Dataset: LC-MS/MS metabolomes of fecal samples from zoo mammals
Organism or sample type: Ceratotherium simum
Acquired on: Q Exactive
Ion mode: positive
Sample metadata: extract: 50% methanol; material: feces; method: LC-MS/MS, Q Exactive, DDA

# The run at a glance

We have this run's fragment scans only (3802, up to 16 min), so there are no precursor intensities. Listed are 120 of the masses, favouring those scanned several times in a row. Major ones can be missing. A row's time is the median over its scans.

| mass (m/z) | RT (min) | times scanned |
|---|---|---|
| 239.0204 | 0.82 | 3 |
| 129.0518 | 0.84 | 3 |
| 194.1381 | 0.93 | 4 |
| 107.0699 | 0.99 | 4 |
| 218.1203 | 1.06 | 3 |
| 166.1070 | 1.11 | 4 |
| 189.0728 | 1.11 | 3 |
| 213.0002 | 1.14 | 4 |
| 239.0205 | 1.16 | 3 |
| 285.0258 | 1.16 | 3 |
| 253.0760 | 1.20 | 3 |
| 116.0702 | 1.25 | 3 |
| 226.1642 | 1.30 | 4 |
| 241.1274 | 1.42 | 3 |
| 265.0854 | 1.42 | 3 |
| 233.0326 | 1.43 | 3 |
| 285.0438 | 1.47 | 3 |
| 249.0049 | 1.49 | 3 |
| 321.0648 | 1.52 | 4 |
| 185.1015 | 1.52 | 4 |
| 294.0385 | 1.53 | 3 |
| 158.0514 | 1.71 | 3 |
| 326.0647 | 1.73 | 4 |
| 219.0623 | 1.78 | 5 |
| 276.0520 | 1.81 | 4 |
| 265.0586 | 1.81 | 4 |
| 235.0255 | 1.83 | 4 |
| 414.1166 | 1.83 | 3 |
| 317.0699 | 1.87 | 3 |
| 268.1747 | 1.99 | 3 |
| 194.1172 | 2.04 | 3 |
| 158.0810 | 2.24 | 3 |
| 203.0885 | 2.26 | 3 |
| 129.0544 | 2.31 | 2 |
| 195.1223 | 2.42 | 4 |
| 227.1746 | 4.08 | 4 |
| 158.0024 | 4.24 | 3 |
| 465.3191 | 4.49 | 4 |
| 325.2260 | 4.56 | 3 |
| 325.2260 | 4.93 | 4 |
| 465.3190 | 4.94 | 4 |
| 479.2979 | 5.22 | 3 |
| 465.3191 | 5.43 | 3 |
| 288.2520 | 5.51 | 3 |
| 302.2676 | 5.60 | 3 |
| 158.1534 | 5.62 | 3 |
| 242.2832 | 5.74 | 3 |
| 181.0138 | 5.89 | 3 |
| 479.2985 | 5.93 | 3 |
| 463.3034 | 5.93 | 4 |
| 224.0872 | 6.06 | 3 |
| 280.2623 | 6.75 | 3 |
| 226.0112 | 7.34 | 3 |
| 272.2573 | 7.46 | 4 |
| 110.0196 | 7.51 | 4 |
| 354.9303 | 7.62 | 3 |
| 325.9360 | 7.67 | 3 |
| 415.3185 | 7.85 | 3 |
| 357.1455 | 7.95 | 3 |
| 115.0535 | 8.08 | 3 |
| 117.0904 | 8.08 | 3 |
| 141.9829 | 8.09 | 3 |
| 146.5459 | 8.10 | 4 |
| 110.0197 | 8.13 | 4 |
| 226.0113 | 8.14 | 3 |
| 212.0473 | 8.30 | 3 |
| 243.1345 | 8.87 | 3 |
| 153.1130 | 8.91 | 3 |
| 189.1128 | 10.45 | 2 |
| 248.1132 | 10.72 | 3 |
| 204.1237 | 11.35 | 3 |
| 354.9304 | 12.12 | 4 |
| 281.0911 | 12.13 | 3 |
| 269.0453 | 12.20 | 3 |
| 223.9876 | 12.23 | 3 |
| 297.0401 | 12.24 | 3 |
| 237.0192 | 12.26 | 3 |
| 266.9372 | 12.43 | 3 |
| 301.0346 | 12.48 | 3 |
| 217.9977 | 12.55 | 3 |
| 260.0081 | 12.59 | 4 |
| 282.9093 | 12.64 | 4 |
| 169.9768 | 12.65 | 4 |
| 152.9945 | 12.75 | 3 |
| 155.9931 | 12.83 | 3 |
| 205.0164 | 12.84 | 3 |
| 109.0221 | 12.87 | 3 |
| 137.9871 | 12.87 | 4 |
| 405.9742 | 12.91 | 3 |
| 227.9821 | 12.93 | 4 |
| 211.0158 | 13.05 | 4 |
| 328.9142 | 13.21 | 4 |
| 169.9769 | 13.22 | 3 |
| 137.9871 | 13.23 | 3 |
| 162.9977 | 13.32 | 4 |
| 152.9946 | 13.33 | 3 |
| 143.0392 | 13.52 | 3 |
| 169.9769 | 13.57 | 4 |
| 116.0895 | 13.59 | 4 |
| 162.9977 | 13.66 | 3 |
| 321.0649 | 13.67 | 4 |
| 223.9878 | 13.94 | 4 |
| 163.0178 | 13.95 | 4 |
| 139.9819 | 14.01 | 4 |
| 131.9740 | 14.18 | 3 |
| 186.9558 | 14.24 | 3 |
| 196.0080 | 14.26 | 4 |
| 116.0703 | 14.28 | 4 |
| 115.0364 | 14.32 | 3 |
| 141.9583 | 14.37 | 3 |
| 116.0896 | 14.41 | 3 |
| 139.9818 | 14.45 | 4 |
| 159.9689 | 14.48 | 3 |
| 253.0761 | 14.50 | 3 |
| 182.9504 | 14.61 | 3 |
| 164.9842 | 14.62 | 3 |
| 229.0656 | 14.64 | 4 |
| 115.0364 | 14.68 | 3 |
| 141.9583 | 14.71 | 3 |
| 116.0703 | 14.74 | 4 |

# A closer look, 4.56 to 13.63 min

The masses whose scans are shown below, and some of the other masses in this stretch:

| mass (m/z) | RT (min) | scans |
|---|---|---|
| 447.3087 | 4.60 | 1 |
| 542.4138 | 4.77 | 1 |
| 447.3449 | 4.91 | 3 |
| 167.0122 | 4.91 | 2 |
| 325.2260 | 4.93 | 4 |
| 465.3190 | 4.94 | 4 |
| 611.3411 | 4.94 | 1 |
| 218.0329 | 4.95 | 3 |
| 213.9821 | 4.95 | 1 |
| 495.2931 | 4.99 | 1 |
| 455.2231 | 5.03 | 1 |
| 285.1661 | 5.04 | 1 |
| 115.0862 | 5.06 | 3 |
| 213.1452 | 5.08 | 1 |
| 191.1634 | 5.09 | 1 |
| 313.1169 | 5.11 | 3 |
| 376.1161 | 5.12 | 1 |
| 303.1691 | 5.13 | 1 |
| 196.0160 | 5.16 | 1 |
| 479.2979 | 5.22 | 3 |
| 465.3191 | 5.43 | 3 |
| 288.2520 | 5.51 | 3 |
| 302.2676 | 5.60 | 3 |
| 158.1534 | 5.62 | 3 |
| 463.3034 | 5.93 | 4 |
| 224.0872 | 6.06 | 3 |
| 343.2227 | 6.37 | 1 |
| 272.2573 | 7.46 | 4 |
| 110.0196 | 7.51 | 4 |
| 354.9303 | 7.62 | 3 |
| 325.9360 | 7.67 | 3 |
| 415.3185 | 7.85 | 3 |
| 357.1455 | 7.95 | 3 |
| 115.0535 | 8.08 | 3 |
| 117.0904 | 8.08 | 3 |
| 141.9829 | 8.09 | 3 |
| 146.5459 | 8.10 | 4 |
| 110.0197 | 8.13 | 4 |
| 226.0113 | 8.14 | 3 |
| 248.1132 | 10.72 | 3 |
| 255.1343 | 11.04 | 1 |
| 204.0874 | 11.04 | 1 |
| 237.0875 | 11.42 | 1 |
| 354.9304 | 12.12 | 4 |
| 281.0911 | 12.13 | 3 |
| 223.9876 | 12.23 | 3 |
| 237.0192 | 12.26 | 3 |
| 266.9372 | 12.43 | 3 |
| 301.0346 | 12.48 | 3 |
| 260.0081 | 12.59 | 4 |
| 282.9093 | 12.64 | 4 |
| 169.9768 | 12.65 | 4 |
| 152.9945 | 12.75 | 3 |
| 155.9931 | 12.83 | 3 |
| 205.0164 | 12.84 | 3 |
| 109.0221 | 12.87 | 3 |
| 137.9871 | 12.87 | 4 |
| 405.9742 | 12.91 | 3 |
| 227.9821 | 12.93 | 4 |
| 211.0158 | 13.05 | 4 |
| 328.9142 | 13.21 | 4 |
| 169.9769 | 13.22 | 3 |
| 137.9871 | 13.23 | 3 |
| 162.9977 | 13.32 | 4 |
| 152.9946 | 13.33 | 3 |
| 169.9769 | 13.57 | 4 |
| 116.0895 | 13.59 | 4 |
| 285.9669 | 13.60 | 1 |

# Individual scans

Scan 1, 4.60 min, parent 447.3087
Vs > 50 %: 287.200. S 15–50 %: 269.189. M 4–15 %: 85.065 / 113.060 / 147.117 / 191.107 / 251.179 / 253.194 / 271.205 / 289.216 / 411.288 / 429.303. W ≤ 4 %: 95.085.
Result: Likely formula C27H42O5 ([M+H]+, ion C27H43O5+). (p = 0.79) Likely class: Steroids and steroid derivatives.

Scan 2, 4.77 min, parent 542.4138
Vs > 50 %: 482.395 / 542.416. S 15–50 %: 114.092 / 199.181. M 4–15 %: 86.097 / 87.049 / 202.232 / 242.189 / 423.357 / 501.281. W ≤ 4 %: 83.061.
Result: Precursor loses C2H4O2 to 482.395. Ion formula probably C29H56N3O6+. This scan alone may not settle the call. (p = 0.73)

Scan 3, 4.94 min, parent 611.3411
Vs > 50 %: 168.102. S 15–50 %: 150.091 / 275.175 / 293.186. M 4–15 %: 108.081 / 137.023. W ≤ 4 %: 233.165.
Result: Ion formula probably C33H47N4O7+. (p = 0.83) Likely class: Tetrapyrroles and derivatives. This scan alone may not settle the call.

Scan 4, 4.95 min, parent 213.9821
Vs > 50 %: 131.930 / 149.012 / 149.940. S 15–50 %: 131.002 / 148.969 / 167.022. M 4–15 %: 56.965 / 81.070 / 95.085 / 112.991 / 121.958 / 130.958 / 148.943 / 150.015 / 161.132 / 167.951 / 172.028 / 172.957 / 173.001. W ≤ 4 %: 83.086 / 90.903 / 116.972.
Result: Likely inorganic or metal-containing ion. (p = 0.80)

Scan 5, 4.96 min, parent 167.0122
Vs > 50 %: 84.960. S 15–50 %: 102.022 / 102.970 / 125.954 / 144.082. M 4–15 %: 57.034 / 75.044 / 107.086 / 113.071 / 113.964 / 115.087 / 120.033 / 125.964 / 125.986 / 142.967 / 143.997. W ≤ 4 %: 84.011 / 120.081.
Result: Probably not a sample metabolite as such: calcium adduct ion, CaC5H7N2O2+. (p = 0.60)

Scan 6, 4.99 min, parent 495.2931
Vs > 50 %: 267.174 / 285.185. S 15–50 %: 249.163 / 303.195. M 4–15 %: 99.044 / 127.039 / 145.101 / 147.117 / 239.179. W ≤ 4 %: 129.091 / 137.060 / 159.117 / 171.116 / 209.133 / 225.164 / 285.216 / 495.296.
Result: Peaks explained: 303.195 C19H27O3+, 285.185 C19H25O2+, 267.174 C19H23O+, 249.163 C19H21+. Likely formula C27H42O8 ([M+H]+, ion C27H43O8+). (p = 0.89) Likely class: Steroids and steroid derivatives.

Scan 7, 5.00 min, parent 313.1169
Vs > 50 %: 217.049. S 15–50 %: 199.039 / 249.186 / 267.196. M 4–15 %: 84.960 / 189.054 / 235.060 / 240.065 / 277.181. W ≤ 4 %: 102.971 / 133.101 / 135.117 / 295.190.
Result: Ion formula probably C17H17N2O4+. Another ion of the same compound would help confirm this. (p = 0.61)

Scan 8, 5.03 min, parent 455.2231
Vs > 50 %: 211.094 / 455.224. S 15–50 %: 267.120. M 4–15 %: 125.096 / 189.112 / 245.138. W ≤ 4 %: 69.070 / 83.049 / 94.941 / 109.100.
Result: Ion formula probably C21H36NaO9+.

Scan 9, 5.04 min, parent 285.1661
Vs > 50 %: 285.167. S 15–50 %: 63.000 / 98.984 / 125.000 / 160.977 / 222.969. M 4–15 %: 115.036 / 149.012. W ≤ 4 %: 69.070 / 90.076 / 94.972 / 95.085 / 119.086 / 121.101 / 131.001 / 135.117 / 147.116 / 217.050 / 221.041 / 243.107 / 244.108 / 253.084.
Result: Ion formula probably C13H26NaO5+.

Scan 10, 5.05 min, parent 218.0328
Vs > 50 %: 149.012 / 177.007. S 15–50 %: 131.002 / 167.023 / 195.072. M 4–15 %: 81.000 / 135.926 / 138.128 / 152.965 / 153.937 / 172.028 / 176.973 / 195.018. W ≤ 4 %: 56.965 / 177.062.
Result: Likely metal adduct ion. (p = 0.84)

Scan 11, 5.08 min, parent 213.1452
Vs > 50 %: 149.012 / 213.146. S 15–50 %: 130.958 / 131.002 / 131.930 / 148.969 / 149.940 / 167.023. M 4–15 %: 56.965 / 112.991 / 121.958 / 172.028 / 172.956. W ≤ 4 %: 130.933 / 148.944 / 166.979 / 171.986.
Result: Likely inorganic or metal-containing ion. This scan alone may not settle the call. (p = 0.77)

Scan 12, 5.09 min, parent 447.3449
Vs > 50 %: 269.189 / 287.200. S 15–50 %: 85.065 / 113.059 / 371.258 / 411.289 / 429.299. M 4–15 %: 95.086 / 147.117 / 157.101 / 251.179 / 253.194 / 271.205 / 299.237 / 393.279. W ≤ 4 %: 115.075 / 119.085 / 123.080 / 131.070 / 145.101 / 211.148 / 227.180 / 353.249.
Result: Composition C28H47O4+; not identified further. (p = 0.97). Likely class: Steroids and steroid derivatives. This scan alone may not settle the call.
Structure candidates for C28H46O4 [M+H]+, most likely first:
  CC(CCC(=O)OC(C)(C)C)C1CCC2C3C(=O)CC4CC(O)CCC4(C)C3CCC12C (0.10)
  CC(CCC(=O)OCC=CCO)C1CCC2C3CCC4CC(O)CCC4(C)C3CCC12C (0.05)
  C=C1C(=CC=C2CCCC3(C)C2CCC3C(C)OCCC(O)(CC)CC)CC(O)CC1O (0.03)
  not listed (0.82)

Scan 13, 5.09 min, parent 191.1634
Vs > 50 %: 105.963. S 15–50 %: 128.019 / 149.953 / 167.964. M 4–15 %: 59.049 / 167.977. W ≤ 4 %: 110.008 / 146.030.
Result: Ion formula probably C10H23O3+. The call may need more than this one scan. Some main peaks are unassigned, so the spectrum may be mixed.

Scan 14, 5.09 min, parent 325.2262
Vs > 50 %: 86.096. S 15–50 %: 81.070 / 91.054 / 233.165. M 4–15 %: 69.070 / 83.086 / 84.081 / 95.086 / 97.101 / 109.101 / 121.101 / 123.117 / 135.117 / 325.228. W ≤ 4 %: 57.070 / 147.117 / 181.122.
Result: Likely Denatonium, CC[N+](CC)(CC(=O)Nc1c(C)cccc1C)Cc1ccccc1 (C21H29N2O, [M]+). (p = 0.85). Likely class: Carboxylic acids and derivatives.
Structure candidates for C21H29N2O [M]+, most likely first:
  Denatonium, CC[N+](CC)(CC(=O)Nc1c(C)cccc1C)Cc1ccccc1 (0.85)
  not listed (0.15)

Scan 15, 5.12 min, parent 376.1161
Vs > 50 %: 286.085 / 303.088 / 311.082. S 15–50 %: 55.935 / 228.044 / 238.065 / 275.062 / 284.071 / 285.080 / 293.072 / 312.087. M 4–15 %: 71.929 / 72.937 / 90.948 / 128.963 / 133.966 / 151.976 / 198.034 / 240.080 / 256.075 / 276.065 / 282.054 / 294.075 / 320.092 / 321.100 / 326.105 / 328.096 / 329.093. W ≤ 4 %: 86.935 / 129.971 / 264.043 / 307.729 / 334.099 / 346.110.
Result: Probably not a sample metabolite as such: iron adduct ion, FeC12H31NO6Cl+. (p = 0.63)

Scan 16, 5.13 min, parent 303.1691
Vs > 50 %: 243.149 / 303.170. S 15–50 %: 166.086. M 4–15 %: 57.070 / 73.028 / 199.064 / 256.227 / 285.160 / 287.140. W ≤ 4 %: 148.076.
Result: Precursor loses C2H4O2 to 243.149. Tentatively CCC1=C(C)C(=O)NC1=Cc1[nH]c(C)c(CCC(=O)O)c1C or a related isomer (C17H22N2O3, [M+H]+). (p = 0.51). Likely class: Tetrapyrroles and derivatives.
Structure candidates for C17H22N2O3 [M+H]+, most likely first:
  CCC1=C(C)C(=O)NC1=Cc1[nH]c(C)c(CCC(=O)O)c1C (0.29)
  CCC1=C(CC)C(=Cc2[nH]cc(CCC(=O)O)c2C)NC1=O (0.05)
  CCC1=C(C)C(=O)NC1=Cc1cc(C)c(CCCC(=O)O)[nH]1 (0.04)
  not listed (0.62)

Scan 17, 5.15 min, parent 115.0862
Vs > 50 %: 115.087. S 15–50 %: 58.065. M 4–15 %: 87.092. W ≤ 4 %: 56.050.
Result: Precursor loses CO to 87.092. [M+H]+ of C5H10N2O; best candidate, uncertain: 1,3-Dimethyl-2-imidazolidinone, CN1CCN(C)C1=O. (p = 0.68).
Structure candidates for C5H10N2O [M+H]+, most likely first:
  1,3-Dimethyl-2-imidazolidinone, CN1CCN(C)C1=O (0.68)
  1-methylpiperazin-2-one, CN1CCNCC1=O (0.07)
  not listed (0.25)

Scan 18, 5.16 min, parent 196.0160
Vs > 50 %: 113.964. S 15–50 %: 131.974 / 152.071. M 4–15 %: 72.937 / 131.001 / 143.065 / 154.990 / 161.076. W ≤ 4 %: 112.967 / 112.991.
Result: Probably not a sample metabolite as such: iron adduct ion, FeC6H10N3O+. (p = 0.86)

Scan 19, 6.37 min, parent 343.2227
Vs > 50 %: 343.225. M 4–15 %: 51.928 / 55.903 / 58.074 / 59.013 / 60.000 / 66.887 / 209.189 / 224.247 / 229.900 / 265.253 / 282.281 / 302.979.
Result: Ion formula probably C20H32NaO3+. Another ion of the same compound would help confirm this.

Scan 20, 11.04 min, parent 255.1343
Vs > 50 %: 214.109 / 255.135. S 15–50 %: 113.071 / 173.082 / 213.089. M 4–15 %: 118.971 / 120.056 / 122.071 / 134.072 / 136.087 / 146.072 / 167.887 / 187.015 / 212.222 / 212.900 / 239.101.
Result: Precursor loses C3H6 to 213.089. Ion formula probably C13H15N6+. (p = 0.86)

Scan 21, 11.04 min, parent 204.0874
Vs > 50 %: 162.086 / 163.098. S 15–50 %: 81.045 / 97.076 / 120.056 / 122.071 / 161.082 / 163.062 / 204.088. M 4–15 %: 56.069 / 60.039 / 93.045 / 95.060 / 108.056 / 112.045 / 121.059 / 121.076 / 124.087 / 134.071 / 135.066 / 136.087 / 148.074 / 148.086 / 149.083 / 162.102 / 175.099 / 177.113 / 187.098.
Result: Precursor loses HNCO to 161.082. By mass alone: 161.082 C8H9N4+, 122.071 C6H8N3+, 120.056 C6H6N3+, 97.076 C5H9N2+, 81.045 C4H5N2+. Formula: undetermined. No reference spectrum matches.

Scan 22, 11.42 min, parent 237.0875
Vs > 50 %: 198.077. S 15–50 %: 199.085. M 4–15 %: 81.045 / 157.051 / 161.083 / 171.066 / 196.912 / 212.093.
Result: By mass alone: 171.066 C9H7N4+, 157.051 C8H5N4+, 81.045 C4H5N2+. Ranked ion formulas (unconfirmed): C12H9N6+ 0.73. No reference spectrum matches.

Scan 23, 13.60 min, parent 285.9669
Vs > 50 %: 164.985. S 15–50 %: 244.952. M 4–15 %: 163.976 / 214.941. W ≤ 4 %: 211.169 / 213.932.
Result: Likely inorganic or metal-containing ion. (p = 0.80)

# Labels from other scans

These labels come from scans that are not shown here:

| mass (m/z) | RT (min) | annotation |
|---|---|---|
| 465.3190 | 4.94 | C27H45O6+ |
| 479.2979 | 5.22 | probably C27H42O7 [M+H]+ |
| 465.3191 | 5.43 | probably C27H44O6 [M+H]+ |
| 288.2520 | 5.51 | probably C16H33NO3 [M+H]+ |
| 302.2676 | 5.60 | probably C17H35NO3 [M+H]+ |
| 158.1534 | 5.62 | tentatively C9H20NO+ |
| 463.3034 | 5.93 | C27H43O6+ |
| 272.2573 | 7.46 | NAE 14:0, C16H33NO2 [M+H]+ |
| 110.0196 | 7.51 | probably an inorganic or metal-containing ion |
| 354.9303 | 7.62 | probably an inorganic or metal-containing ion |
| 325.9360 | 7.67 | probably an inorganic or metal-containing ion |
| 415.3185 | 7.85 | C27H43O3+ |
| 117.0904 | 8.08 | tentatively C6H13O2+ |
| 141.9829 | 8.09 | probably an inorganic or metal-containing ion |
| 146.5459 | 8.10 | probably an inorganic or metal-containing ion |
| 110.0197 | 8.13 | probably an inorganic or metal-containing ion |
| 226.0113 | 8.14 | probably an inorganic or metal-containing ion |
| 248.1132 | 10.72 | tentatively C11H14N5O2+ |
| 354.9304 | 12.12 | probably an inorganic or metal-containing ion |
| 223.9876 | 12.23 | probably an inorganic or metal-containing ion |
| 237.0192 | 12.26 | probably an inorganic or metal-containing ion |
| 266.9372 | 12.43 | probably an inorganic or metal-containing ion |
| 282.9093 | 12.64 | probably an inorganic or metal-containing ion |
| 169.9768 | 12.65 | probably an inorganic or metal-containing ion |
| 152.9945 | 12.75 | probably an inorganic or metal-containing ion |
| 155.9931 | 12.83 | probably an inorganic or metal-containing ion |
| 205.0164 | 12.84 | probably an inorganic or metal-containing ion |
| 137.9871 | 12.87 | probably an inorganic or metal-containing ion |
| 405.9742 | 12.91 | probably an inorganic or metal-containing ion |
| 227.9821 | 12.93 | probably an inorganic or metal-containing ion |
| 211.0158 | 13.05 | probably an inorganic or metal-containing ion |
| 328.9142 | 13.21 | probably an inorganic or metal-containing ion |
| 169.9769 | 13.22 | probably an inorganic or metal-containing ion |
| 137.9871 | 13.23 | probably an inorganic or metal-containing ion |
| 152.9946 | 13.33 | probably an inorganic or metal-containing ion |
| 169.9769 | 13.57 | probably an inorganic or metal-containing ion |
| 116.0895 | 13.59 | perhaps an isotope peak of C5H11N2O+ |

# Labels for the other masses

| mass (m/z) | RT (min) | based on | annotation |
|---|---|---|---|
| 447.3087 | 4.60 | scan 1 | probably C27H42O5 [M+H]+ |
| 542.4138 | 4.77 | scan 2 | tentatively C29H56N3O6+ |
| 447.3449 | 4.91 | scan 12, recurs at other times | probably C28H47O4+ (perhaps background, or a peak's tail) |
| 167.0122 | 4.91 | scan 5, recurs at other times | probably a calcium adduct ion (perhaps background, or a peak's tail) |
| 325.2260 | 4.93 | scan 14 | likely Denatonium, C21H29N2O [M]+, usually a lab contaminant |
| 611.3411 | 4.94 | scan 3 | tentatively C33H47N4O7+ |
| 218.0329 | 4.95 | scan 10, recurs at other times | probably a metal adduct ion (perhaps background, or a peak's tail) |
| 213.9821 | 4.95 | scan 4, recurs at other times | probably an inorganic or metal-containing ion (perhaps background, or a peak's tail) |
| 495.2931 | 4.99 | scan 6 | probably C27H42O8 [M+H]+ |
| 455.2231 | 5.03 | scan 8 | tentatively C21H36NaO9+ |
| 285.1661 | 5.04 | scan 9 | tentatively C13H26NaO5+ |
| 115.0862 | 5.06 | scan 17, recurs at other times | tentatively 1,3-Dimethyl-2-imidazolidinone, C5H10N2O [M+H]+ (perhaps background, or a peak's tail) |
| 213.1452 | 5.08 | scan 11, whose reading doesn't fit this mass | unknown |
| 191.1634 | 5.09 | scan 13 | tentatively C10H23O3+ (the spectrum may be mixed) |
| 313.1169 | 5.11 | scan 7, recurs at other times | tentatively C17H17N2O4+ (perhaps background, or a peak's tail) |
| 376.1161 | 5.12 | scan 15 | probably an iron adduct ion |
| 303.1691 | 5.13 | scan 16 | tentatively CCC1=C(C)C(=O)NC1=Cc1[nH]c(C)c(CCC(=O)O)c1C or an isomer, C17H22N2O3 [M+H]+ |
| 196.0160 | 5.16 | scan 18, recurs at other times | probably an iron adduct ion (perhaps background, or a peak's tail) |
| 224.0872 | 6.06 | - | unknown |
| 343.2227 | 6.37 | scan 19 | tentatively C20H32NaO3+ |
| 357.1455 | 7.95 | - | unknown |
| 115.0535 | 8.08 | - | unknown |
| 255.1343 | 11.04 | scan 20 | tentatively C13H15N6+ |
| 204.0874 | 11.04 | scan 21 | unknown |
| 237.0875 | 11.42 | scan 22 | unknown |
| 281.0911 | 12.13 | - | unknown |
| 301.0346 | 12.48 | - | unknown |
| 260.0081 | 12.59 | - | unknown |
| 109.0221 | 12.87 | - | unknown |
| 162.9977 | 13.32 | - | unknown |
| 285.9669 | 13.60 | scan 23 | probably an inorganic or metal-containing ion |